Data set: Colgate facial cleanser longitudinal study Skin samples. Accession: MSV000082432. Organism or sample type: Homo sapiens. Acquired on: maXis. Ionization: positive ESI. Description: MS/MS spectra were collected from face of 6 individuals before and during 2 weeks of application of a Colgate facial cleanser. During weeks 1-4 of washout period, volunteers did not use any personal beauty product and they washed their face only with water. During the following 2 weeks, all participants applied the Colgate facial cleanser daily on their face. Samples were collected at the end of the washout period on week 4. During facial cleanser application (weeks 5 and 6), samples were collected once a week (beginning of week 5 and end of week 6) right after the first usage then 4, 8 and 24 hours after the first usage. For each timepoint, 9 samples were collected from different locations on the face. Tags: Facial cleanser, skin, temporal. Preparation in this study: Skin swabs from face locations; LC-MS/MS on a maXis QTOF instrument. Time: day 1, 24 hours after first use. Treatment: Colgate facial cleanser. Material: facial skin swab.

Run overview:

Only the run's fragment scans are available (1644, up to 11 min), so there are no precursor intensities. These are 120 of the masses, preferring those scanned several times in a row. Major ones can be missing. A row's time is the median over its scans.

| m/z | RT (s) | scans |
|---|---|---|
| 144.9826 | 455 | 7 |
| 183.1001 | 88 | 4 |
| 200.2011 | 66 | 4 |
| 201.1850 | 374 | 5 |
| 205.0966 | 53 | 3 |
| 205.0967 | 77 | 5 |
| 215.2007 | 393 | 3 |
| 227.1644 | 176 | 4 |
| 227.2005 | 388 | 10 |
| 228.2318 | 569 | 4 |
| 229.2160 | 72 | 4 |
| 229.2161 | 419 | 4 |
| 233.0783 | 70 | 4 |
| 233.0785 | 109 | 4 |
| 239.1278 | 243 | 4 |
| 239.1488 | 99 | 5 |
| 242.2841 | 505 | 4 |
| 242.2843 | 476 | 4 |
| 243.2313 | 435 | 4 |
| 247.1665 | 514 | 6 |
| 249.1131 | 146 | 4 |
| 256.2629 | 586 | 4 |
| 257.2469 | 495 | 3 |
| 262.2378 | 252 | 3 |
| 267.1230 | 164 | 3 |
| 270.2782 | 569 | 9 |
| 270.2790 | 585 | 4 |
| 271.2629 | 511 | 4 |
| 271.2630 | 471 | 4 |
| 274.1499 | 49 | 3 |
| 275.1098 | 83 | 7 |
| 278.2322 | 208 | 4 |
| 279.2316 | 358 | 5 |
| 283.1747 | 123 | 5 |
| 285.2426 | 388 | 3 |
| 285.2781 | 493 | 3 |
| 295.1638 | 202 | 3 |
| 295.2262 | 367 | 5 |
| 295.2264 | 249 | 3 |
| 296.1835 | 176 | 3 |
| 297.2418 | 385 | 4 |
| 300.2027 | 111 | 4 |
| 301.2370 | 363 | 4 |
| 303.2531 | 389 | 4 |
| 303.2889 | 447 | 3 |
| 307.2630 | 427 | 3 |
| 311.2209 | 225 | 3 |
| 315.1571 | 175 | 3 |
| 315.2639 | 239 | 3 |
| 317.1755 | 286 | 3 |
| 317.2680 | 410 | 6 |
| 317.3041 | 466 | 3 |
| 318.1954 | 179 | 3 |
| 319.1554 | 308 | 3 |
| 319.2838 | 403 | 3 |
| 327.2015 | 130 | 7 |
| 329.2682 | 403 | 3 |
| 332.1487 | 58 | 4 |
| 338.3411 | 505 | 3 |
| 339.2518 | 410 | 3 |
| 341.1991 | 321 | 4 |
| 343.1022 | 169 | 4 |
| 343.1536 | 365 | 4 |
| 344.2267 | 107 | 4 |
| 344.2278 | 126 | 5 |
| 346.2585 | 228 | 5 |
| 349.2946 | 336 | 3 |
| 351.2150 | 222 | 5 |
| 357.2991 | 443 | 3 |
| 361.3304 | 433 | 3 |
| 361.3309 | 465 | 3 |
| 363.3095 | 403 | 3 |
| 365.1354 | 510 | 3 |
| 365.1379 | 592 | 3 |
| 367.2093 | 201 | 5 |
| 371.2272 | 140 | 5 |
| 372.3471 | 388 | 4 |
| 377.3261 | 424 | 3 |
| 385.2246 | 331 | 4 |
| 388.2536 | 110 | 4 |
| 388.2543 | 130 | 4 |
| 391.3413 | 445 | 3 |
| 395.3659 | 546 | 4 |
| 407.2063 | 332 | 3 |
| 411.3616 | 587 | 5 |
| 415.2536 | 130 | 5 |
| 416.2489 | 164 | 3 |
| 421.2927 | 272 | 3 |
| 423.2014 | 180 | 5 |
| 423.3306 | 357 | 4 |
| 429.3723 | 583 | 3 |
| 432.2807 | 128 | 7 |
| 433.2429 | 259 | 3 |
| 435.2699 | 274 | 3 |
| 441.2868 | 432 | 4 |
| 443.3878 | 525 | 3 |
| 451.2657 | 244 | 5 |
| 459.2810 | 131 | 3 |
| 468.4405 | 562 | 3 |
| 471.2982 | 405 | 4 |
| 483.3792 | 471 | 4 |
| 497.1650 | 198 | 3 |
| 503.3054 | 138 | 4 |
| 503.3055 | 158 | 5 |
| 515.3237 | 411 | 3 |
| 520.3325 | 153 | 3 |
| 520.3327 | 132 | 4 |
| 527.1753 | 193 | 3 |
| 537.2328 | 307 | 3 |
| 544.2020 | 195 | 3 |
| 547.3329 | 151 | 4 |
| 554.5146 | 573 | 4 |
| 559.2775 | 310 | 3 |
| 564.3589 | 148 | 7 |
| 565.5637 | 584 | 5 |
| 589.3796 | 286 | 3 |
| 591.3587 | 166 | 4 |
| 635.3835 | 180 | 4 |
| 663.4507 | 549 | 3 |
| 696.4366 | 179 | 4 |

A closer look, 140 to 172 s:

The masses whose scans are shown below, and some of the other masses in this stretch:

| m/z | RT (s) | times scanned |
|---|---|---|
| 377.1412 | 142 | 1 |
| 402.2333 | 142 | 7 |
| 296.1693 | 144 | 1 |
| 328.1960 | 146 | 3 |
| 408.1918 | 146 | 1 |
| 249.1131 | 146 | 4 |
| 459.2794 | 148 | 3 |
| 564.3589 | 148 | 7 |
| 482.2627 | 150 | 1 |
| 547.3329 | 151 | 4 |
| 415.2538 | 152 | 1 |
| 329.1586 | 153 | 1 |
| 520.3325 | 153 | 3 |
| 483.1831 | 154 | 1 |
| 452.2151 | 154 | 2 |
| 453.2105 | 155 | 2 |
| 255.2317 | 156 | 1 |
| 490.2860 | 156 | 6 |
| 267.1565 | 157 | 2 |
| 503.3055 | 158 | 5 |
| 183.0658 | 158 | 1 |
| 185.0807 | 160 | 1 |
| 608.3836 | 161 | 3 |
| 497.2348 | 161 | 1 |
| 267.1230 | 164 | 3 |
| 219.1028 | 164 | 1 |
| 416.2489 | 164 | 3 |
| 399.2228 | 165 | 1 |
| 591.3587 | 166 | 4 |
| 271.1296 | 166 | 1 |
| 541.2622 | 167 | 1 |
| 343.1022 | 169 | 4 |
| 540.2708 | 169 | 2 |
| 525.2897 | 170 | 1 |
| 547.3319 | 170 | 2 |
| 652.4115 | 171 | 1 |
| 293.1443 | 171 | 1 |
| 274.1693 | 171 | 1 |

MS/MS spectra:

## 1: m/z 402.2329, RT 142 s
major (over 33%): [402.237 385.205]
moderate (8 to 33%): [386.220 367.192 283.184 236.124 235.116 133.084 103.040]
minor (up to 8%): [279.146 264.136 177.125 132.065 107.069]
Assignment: By mass alone: 132.065 C5H10NO3+, 103.040 C4H7O3+.

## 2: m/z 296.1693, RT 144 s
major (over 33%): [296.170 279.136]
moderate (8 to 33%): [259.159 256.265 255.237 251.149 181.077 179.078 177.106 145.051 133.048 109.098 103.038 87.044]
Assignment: Losses from the precursor: CH3NO to 251.149. By mass alone: 87.044 C4H7O2+.

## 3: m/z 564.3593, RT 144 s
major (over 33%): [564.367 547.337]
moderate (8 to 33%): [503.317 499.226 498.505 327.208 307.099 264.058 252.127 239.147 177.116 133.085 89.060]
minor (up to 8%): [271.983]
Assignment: Losses from the precursor: NH3 to 547.337. By mass alone: 89.060 C4H9O2+. Often a marker: 89.060 (polyethylene glycol unit); isomers are possible. Ranked ion formulas (unconfirmed): C30H50N3O7+ 0.17.

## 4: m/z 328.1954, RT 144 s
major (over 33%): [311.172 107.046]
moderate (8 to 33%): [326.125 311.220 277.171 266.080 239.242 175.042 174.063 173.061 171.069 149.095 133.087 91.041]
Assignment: Losses from the precursor: NH3 to 311.172.

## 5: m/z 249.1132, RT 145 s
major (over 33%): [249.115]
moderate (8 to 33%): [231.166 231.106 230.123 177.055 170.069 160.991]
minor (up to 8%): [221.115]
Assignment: Ion formula probably C14H17O4+. This scan alone may not settle the call.

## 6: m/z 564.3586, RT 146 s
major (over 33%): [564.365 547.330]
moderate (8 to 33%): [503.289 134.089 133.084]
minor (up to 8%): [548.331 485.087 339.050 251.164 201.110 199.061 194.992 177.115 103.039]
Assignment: [M+NH4]+ of C24H50O13, probably dodecaethylene glycol, OCCOCCOCCOCCOCCOCCOCCOCCOCCOCCOCCOCCO. This scan alone may not settle the call. (p = 0.78).
Candidates for C24H50O13 [M+NH4]+, with the chance of each:
0.78 dodecaethylene glycol, OCCOCCOCCOCCOCCOCCOCCOCCOCCOCCOCCOCCO
0.22 other
Assigned peaks:
103.039 = C4H7O3+
199.061 = C9H11O5+
251.164 = C15H23O3+
547.330 = C24H51O13+ (NH3 lost)
564.365 = C24H54NO13+ (precursor)

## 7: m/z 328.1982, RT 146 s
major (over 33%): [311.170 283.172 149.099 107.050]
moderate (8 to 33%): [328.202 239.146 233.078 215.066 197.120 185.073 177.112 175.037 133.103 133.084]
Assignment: By mass alone: 133.103 C10H13+.

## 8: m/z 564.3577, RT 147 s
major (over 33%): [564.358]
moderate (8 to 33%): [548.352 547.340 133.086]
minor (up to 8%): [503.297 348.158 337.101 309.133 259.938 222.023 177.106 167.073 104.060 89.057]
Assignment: Ion formula probably C24H54NO13+. This scan alone may not settle the call.

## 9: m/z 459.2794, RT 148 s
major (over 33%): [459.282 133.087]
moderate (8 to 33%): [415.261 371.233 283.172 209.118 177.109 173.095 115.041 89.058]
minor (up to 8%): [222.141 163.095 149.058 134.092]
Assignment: [M+H]+ of C20H42O11, probably decaethylene glycol, OCCOCCOCCOCCOCCOCCOCCOCCOCCOCCO.

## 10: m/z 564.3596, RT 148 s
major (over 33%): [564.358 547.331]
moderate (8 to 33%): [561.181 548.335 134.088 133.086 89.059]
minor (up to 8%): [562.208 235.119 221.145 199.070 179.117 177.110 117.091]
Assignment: [M+NH4]+ of C24H50O13, probably dodecaethylene glycol, OCCOCCOCCOCCOCCOCCOCCOCCOCCOCCOCCOCCO. (p = 0.78). Class: Organooxygen compounds.
Candidates for C24H50O13 [M+NH4]+, with the chance of each:
0.78 dodecaethylene glycol, OCCOCCOCCOCCOCCOCCOCCOCCOCCOCCOCCOCCO
0.22 other
Assigned peaks:
89.059 = C4H9O2+ (*CCOCCO)
117.091 = C6H13O2+
133.086 = C6H13O3+ (*CCOCCOCCO)
235.119 = C10H19O6+
547.331 = C24H51O13+ (NH3 lost)
564.358 = C24H54NO13+ (precursor)

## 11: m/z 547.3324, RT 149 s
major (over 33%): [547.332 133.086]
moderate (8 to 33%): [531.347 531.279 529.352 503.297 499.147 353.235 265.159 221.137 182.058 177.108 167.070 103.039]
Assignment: Appears at about the same time as scan 6, and together they fit one molecule, C24H50O13, as [M+NH4]+ there and [M+H]+ here. So this ion is probably C24H51O13+.

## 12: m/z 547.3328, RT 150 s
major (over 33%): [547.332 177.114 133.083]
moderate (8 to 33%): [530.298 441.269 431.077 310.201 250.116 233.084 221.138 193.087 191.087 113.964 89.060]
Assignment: Appears at about the same time as scan 6, and the two masses fit one molecule, C24H50O13, as [M+NH4]+ there and [M+H]+ here. The ion is then C24H51O13+.

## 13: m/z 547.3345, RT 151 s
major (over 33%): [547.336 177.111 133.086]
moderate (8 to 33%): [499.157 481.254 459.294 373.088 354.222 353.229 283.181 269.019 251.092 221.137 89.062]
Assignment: Elutes with scan 6, and the two masses fit one molecule, C24H50O13, as [M+NH4]+ there and [M+H]+ here. The ion is then C24H51O13+.

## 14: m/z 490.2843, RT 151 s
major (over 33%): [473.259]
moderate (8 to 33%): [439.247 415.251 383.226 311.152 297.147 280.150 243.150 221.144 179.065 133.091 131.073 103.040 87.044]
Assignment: Losses from the precursor: NH3 to 473.259. By mass alone: 103.040 C4H7O3+, 87.044 C4H7O2+.

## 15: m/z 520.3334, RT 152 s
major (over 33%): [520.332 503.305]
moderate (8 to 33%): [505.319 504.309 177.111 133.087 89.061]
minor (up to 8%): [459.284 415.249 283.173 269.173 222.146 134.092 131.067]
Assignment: [M+NH4]+ of C22H46O12, probably undecaethylene glycol, OCCOCCOCCOCCOCCOCCOCCOCCOCCOCCOCCO. (p = 0.83). Class: Organooxygen compounds.
Candidates for C22H46O12 [M+NH4]+, with the chance of each:
0.83 undecaethylene glycol, OCCOCCOCCOCCOCCOCCOCCOCCOCCOCCOCCO
0.17 other
Assigned peaks:
89.061 = C4H9O2+ (*CCOCCO)
133.087 = C6H13O3+ (*CCOCCOCCO)
503.305 = C22H47O12+ (NH3 lost)
520.332 = C22H50NO12+ (precursor)

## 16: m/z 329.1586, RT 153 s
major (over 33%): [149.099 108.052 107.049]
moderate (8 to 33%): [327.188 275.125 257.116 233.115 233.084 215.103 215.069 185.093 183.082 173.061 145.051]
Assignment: The ion is C16H25O7+. This scan alone may not settle the call.

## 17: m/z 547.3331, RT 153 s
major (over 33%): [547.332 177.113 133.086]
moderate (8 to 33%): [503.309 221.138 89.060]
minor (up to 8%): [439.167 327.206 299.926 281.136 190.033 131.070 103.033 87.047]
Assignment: Elutes with scan 6, and together they fit one molecule, C24H50O13, as [M+NH4]+ there and [M+H]+ here. [M+H]+ of C24H50O13; best candidate, uncertain: dodecaethylene glycol, OCCOCCOCCOCCOCCOCCOCCOCCOCCOCCOCCOCCO. (p = 0.52). Class: Organooxygen compounds.
Candidates for C24H50O13 [M+H]+, with the chance of each:
0.52 dodecaethylene glycol, OCCOCCOCCOCCOCCOCCOCCOCCOCCOCCOCCOCCO
0.15 OCCOCCOCCOCCOCCOCCCCOCCOCCOCCOCCOCCOO
0.33 other
Assigned peaks:
89.060 = C4H9O2+
131.070 = C6H11O3+
133.086 = C6H13O3+
177.113 = C8H17O4+
221.138 = C10H21O5+
503.309 = C22H47O12+ (C2H4O lost)
547.332 = C24H51O13+ (precursor)

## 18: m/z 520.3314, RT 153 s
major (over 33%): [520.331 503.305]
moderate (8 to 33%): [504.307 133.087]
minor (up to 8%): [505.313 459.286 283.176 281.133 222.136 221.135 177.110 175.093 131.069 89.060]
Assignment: [M+NH4]+ of C22H46O12, probably undecaethylene glycol, OCCOCCOCCOCCOCCOCCOCCOCCOCCOCCOCCO. (p = 0.83). Class: Organooxygen compounds.
Candidates for C22H46O12 [M+NH4]+, with the chance of each:
0.83 undecaethylene glycol, OCCOCCOCCOCCOCCOCCOCCOCCOCCOCCOCCO
0.17 other
Assigned peaks:
89.060 = C4H9O2+ (*CCOCCO)
133.087 = C6H13O3+ (*CCOCCOCCO)
283.176 = C12H27O7+ (*OCCOCCOCCOCCOCCOCCO)
503.305 = C22H47O12+ (NH3 lost)
520.331 = C22H50NO12+ (precursor)

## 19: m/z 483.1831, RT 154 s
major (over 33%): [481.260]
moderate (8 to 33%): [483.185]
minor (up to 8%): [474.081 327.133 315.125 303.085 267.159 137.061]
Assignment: The ion is C21H32NaO11+. Another ion of the same compound would help confirm this. Some main peaks are unassigned, so the spectrum may be mixed.

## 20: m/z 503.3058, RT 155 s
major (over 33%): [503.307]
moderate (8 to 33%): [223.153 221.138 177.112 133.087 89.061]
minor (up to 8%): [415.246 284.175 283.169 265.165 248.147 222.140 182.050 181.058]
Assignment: Appears at about the same time as scan 15, and the two masses fit one molecule, C22H46O12, as [M+NH4]+ there and [M+H]+ here. [M+H]+ of C22H46O12, probably undecaethylene glycol, OCCOCCOCCOCCOCCOCCOCCOCCOCCOCCOCCO. (p = 0.83). Class: Organooxygen compounds.
Candidates for C22H46O12 [M+H]+, with the chance of each:
0.83 undecaethylene glycol, OCCOCCOCCOCCOCCOCCOCCOCCOCCOCCOCCO
0.17 other
Assigned peaks:
89.061 = C4H9O2+ (*CCOCCO)
133.087 = C6H13O3+ (*CCOCCOCCO)
177.112 = C8H17O4+ (*CCOCCOCCOCCO)
221.138 = C10H21O5+ (*CCOCCOCCOCCOCCO)
223.153 = C10H23O5+ (*CCOCCOCCOCCOCCO)
265.165 = C12H25O6+ (*CCOCCOCCOCCOCCOCCO)
503.307 = C22H47O12+ (precursor)

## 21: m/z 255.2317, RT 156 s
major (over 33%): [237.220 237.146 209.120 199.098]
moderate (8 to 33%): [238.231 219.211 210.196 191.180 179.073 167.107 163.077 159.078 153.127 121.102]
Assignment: Likely formula C16H30O2 ([M+H]+, ion C16H31O2+). Some main peaks are unassigned, so the spectrum may be mixed.

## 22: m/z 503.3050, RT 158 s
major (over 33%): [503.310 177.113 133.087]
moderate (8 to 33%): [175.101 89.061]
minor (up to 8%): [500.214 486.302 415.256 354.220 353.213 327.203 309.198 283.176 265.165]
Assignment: Comes out with scan 15, and the two masses fit one molecule, C22H46O12, as [M+NH4]+ there and [M+H]+ here. [M+H]+ of C22H46O12, probably undecaethylene glycol, OCCOCCOCCOCCOCCOCCOCCOCCOCCOCCOCCO. (p = 0.83). Class: Organooxygen compounds.
Candidates for C22H46O12 [M+H]+, with the chance of each:
0.83 undecaethylene glycol, OCCOCCOCCOCCOCCOCCOCCOCCOCCOCCOCCO
0.17 other
Assigned peaks:
89.061 = C4H9O2+ (*CCOCCO)
133.087 = C6H13O3+ (*CCOCCOCCO)
177.113 = C8H17O4+ (*CCOCCOCCOCCO)
265.165 = C12H25O6+ (*CCOCCOCCOCCOCCOCCO)
283.176 = C12H27O7+ (*OCCOCCOCCOCCOCCOCCO)
327.203 = C14H31O8+ (*OCCOCCOCCOCCOCCOCCOCCO)
415.256 = C18H39O10+ (*OCCOCCOCCOCCOCCOCCOCCOCCOCCO)
503.310 = C22H47O12+ (precursor)

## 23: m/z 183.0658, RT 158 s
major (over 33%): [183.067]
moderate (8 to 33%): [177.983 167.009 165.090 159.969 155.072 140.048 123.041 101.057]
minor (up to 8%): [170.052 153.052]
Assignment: Likely formula C9H10O4 ([M+H]+, ion C9H11O4+).

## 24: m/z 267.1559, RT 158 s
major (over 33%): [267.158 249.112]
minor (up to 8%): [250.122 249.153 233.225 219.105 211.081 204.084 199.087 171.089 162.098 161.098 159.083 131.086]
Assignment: The ion is C13H24NaO4+. This scan alone may not settle the call. Some main peaks are unassigned, so the spectrum may be mixed.

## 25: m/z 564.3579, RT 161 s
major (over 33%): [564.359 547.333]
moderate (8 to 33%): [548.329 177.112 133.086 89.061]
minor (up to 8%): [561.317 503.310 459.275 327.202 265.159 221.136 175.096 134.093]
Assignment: Best structure, with high confidence: dodecaethylene glycol, OCCOCCOCCOCCOCCOCCOCCOCCOCCOCCOCCOCCO (C24H50O13, [M+NH4]+). (p = 0.93). Class: Organooxygen compounds.
Candidates for C24H50O13 [M+NH4]+, with the chance of each:
0.93 dodecaethylene glycol, OCCOCCOCCOCCOCCOCCOCCOCCOCCOCCOCCOCCO
0.07 other
Assigned peaks:
133.086 = C6H13O3+ (*CCOCCOCCO)
175.096 = C8H15O4+
177.112 = C8H17O4+ (*CCOCCOCCOCCO)
265.159 = C19H21O+
503.310 = C22H47O12+ (*OCCOCCOCCOCCOCCOCCOCCOCCOCCOCCOCCO)
547.333 = C24H51O13+ (NH3 lost)
548.329 = C23H50NO13+ (CH4 lost)
564.359 = C24H54NO13+ (precursor)

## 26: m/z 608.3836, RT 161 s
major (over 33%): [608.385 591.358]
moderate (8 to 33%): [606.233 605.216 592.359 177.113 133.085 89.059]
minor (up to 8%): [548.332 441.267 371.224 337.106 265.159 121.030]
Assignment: Ion formula probably C26H58NO14+. (p = 0.84). Class: Organooxygen compounds.
Assigned peaks:
89.059 = C4H9O2+
121.030 = C7H5O2+
177.113 = C8H17O4+
265.159 = C19H21O+
548.332 = C23H50NO13+ (C3H8O lost)
591.358 = C26H55O14+ (NH3 lost)
592.359 = C25H54NO14+ (CH4 lost)
608.385 = C26H58NO14+ (precursor)

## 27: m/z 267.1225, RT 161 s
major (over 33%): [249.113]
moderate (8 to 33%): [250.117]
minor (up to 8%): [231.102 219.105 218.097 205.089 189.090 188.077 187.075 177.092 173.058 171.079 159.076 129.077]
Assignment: Likely formula C14H18O5 ([M+H]+, ion C14H19O5+). This scan alone may not settle the call. (p = 0.74).
Assigned peaks:
187.075 = C12H11O2+
189.090 = C12H13O2+ (C2H6O3 lost)
231.102 = C14H15O3+ (2 H2O lost)
249.113 = C14H17O4+ (H2O lost)

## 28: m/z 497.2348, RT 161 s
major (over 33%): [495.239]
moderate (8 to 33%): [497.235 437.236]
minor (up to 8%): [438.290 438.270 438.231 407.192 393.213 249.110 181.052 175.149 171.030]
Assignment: Ion formula probably C20H42KO11+. Another ion of the same compound would help confirm this. Some main peaks are unassigned, so the spectrum may be mixed.

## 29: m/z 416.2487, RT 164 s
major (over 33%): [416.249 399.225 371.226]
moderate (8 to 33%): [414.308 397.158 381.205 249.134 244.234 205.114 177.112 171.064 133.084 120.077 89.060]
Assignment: Likely formula C17H34O10 ([M+NH4]+, ion C17H38NO10+). This scan alone may not settle the call. (p = 0.74).
Candidates for C17H34O10 [M+NH4]+, with the chance of each:
0.14 O=COCCOCCOCCOCCOCCOCCOCCOCCO (in silico)
0.86 other
Assigned peaks:
89.060 = C4H9O2+
177.112 = C8H17O4+
399.225 = C17H35O10+ (NH3 lost)
416.249 = C17H38NO10+ (precursor)

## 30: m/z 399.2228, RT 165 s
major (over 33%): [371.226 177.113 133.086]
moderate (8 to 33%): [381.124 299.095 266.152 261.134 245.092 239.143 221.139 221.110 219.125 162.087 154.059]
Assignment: Elutes with scan 29, and together they fit one molecule, C17H34O10, as [M+NH4]+ there and [M+H]+ here. That would make the ion C17H35O10+.

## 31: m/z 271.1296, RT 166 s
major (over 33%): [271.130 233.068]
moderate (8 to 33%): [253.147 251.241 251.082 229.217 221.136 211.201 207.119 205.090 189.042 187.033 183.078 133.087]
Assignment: Unknown.

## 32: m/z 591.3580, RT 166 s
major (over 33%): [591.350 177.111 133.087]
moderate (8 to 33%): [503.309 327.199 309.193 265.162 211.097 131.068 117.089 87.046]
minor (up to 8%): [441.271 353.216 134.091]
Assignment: By mass alone: 87.046 C4H7O2+.

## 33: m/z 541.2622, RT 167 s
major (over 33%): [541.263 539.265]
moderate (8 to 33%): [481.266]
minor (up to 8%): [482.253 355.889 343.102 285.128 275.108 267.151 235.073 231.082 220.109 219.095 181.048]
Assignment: Ion formula probably C22H46KO12+. Another ion of the same compound would help confirm this. Some main peaks are unassigned, so the spectrum may be mixed.

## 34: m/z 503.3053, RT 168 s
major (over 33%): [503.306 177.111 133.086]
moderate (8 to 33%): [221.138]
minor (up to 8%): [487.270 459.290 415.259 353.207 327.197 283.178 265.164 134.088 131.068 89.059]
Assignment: This mass peaks at the same time as that of scan 15, and the two masses fit one molecule, C22H46O12, as [M+NH4]+ there and [M+H]+ here. So this ion is probably C22H47O12+.
Assigned peaks:
89.059 = C4H9O2+
133.086 = C6H13O3+
221.138 = C10H21O5+
265.164 = C12H25O6+
283.178 = C12H27O7+
415.259 = C18H39O10+ (C4H8O2 lost)
503.306 = C22H47O12+ (precursor)

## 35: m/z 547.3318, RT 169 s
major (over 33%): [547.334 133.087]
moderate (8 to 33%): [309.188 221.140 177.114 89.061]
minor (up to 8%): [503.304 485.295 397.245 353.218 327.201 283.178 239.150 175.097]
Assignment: The ion is C24H51O13+. (p = 0.99). Class: Organooxygen compounds.
Assigned peaks:
133.087 = C6H13O3+
175.097 = C8H15O4+
177.114 = C8H17O4+
221.140 = C10H21O5+
239.150 = C10H23O6+
283.178 = C12H27O7+
327.201 = C14H31O8+
353.218 = C16H33O8+
397.245 = C18H37O9+
485.295 = C22H45O11+ (C2H6O2 lost)
503.304 = C22H47O12+ (C2H4O lost)
547.334 = C24H51O13+ (precursor)

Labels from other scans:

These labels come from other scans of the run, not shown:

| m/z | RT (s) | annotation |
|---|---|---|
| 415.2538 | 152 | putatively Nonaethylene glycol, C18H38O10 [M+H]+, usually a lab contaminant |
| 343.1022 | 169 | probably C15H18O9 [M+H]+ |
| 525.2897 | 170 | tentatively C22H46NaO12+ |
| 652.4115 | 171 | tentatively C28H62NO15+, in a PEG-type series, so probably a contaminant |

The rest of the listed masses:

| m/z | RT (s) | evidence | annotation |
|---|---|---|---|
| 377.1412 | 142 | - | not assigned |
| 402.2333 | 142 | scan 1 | not assigned |
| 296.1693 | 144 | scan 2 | not assigned |
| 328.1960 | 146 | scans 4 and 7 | not assigned |
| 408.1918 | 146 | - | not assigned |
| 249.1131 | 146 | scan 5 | tentatively C14H17O4+ |
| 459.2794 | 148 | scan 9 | likely decaethylene glycol, C20H42O11 [M+H]+, usually a lab contaminant |
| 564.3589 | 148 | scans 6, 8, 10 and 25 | likely dodecaethylene glycol, C24H50O13 [M+NH4]+, usually a lab contaminant |
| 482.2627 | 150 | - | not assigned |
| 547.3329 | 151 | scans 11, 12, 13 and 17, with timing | probably [M+H]+ of the molecule that gives 564.3589 (likely dodecaethylene glycol), usually a lab contaminant |
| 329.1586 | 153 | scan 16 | probably C16H25O7+ |
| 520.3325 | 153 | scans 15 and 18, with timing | probably [M+NH4]+ of the molecule that gives 503.3055 (likely undecaethylene glycol), usually a lab contaminant |
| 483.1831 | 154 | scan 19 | probably C21H32NaO11+ (the spectrum may be mixed) |
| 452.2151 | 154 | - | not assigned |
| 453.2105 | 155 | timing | probably [M+K]+ of the molecule that gives 415.2538 (putatively Nonaethylene glycol), usually a lab contaminant |
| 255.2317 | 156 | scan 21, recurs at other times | probably C16H30O2 [M+H]+ (the spectrum may be mixed) (perhaps background, or a peak's tail) |
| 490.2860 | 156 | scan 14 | not assigned |
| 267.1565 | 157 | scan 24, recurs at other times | probably C13H24NaO4+ (the spectrum may be mixed) (perhaps background, or a peak's tail) |
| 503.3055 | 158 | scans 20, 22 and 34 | likely undecaethylene glycol, C22H46O12 [M+H]+, usually a lab contaminant |
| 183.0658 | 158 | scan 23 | probably C9H10O4 [M+H]+ |
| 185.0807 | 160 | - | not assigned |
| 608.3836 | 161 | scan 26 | tentatively C26H58NO14+, in a PEG-type series, so probably a contaminant |
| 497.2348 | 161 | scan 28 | tentatively C20H42KO11+ (the spectrum may be mixed) |
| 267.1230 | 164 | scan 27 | probably C14H18O5 [M+H]+ |
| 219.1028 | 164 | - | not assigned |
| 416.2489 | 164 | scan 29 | probably C17H34O10 [M+NH4]+ |
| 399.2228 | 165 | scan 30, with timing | probably [M+H]+ of the molecule that gives 416.2489 (C17H34O10) |
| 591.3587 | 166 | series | probably a PEG-type polymer or detergent, one of a series 44.026 Da apart in neutral mass |
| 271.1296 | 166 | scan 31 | not assigned |
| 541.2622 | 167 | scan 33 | tentatively C22H46KO12+ (the spectrum may be mixed) |
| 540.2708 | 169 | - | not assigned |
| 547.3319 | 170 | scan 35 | C24H51O13+, in a PEG-type series, so probably a contaminant |
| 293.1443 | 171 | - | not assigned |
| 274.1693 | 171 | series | probably a PEG-type polymer or detergent, one of a series 44.026 Da apart in neutral mass |

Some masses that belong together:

- At 148 s, 2 masses probably come from one molecule, likely dodecaethylene glycol (C24H50O13), usually a lab contaminant: 564.3589 [M+NH4]+ and 547.3329 [M+H]+.
- At 152 s, 2 masses probably come from one molecule, putatively Nonaethylene glycol (C18H38O10), usually a lab contaminant: 415.2538 [M+H]+ and 453.2105 [M+K]+.
- At 158 s, 2 masses probably come from one molecule, likely undecaethylene glycol (C22H46O12), usually a lab contaminant: 503.3055 [M+H]+ and 520.3325 [M+NH4]+.
- At 164 s, 2 masses probably come from one molecule, C17H34O10: 416.2489 [M+NH4]+ and 399.2228 [M+H]+.